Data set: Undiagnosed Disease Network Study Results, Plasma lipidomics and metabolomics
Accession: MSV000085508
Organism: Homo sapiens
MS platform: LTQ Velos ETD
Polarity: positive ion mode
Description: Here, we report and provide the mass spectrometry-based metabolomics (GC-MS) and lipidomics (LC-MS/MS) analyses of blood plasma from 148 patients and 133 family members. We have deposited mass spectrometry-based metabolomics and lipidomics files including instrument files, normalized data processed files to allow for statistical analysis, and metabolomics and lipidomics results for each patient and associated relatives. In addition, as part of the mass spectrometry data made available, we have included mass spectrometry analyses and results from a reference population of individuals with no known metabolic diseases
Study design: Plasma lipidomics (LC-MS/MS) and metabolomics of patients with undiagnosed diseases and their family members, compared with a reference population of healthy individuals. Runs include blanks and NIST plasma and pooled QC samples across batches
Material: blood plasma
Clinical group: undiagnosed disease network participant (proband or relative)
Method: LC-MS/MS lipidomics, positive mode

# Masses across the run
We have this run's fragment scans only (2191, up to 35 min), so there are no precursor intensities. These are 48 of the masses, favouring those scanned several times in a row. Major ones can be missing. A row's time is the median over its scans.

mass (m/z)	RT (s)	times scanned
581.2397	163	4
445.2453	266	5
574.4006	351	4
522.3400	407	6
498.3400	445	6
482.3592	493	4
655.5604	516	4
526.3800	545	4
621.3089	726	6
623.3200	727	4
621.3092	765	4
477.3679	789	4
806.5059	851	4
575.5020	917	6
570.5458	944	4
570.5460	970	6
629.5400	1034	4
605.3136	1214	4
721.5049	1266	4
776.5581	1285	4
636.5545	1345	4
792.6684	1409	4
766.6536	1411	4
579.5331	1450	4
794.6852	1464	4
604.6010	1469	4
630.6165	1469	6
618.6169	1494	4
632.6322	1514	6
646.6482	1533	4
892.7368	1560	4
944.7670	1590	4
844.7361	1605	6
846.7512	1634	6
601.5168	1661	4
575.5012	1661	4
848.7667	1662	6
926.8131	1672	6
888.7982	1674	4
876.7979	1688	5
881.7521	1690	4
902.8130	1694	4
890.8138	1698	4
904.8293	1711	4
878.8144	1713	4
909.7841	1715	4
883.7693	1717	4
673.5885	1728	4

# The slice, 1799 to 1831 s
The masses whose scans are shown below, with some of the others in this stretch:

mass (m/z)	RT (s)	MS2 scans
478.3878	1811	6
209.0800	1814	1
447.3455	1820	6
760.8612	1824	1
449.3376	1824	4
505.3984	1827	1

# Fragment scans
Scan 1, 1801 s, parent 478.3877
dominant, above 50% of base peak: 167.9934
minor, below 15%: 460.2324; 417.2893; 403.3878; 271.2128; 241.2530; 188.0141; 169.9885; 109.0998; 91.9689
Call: Ion formula probably C29H52NO4+. This scan alone may not settle the call. Much of the strong signal is not assigned to this ion.

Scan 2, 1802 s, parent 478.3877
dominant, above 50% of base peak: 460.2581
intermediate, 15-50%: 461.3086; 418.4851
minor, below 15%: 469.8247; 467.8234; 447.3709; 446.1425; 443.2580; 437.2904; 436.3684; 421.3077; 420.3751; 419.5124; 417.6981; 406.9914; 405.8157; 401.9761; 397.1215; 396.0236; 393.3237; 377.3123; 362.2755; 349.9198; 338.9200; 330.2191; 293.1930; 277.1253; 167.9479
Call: Ion formula probably C29H52NO4+. Much of the strong signal is not assigned to this ion.

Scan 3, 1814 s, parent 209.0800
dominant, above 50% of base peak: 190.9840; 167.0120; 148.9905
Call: Ion formula probably C11H13O4+. Much of the strong signal is not assigned to this ion.

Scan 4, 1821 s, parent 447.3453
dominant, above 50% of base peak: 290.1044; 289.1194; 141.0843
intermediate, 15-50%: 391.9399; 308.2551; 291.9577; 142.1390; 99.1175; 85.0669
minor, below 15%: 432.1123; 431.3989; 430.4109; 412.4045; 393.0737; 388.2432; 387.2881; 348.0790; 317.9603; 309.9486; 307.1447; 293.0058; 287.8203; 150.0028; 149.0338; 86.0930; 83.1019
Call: Ion formula probably C28H47O4+. Much of the strong signal is not assigned to this ion.

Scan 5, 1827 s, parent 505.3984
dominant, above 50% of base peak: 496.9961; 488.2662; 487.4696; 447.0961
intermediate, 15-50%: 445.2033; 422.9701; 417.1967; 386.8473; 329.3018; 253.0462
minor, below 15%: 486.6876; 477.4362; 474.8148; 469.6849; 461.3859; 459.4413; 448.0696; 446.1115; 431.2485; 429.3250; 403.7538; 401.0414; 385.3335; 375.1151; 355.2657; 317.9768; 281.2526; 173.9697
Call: Ion formula probably C30H53N2O4+. This scan alone may not settle the call. Much of the strong signal is not assigned to this ion.

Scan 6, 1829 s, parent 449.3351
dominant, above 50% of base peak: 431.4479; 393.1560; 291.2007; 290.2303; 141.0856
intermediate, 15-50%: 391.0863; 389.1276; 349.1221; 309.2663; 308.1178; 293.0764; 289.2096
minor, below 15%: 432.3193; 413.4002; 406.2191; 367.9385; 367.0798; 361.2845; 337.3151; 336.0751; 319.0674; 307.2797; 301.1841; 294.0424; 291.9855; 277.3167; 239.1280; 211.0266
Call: Ion formula probably C26H45N2O4+. This scan alone may not settle the call.

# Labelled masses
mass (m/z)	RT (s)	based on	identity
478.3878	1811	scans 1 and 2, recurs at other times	tentatively C29H52NO4+ (the spectrum may be mixed) (perhaps background, or a peak's tail)
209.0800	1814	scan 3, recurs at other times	tentatively C11H13O4+ (the spectrum may be mixed) (perhaps background, or a peak's tail)
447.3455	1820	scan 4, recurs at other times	tentatively C28H47O4+ (the spectrum may be mixed) (perhaps background, or a peak's tail)
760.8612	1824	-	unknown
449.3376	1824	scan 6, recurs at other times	tentatively C26H45N2O4+ (perhaps background, or a peak's tail)
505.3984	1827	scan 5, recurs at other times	tentatively C30H53N2O4+ (the spectrum may be mixed) (perhaps background, or a peak's tail)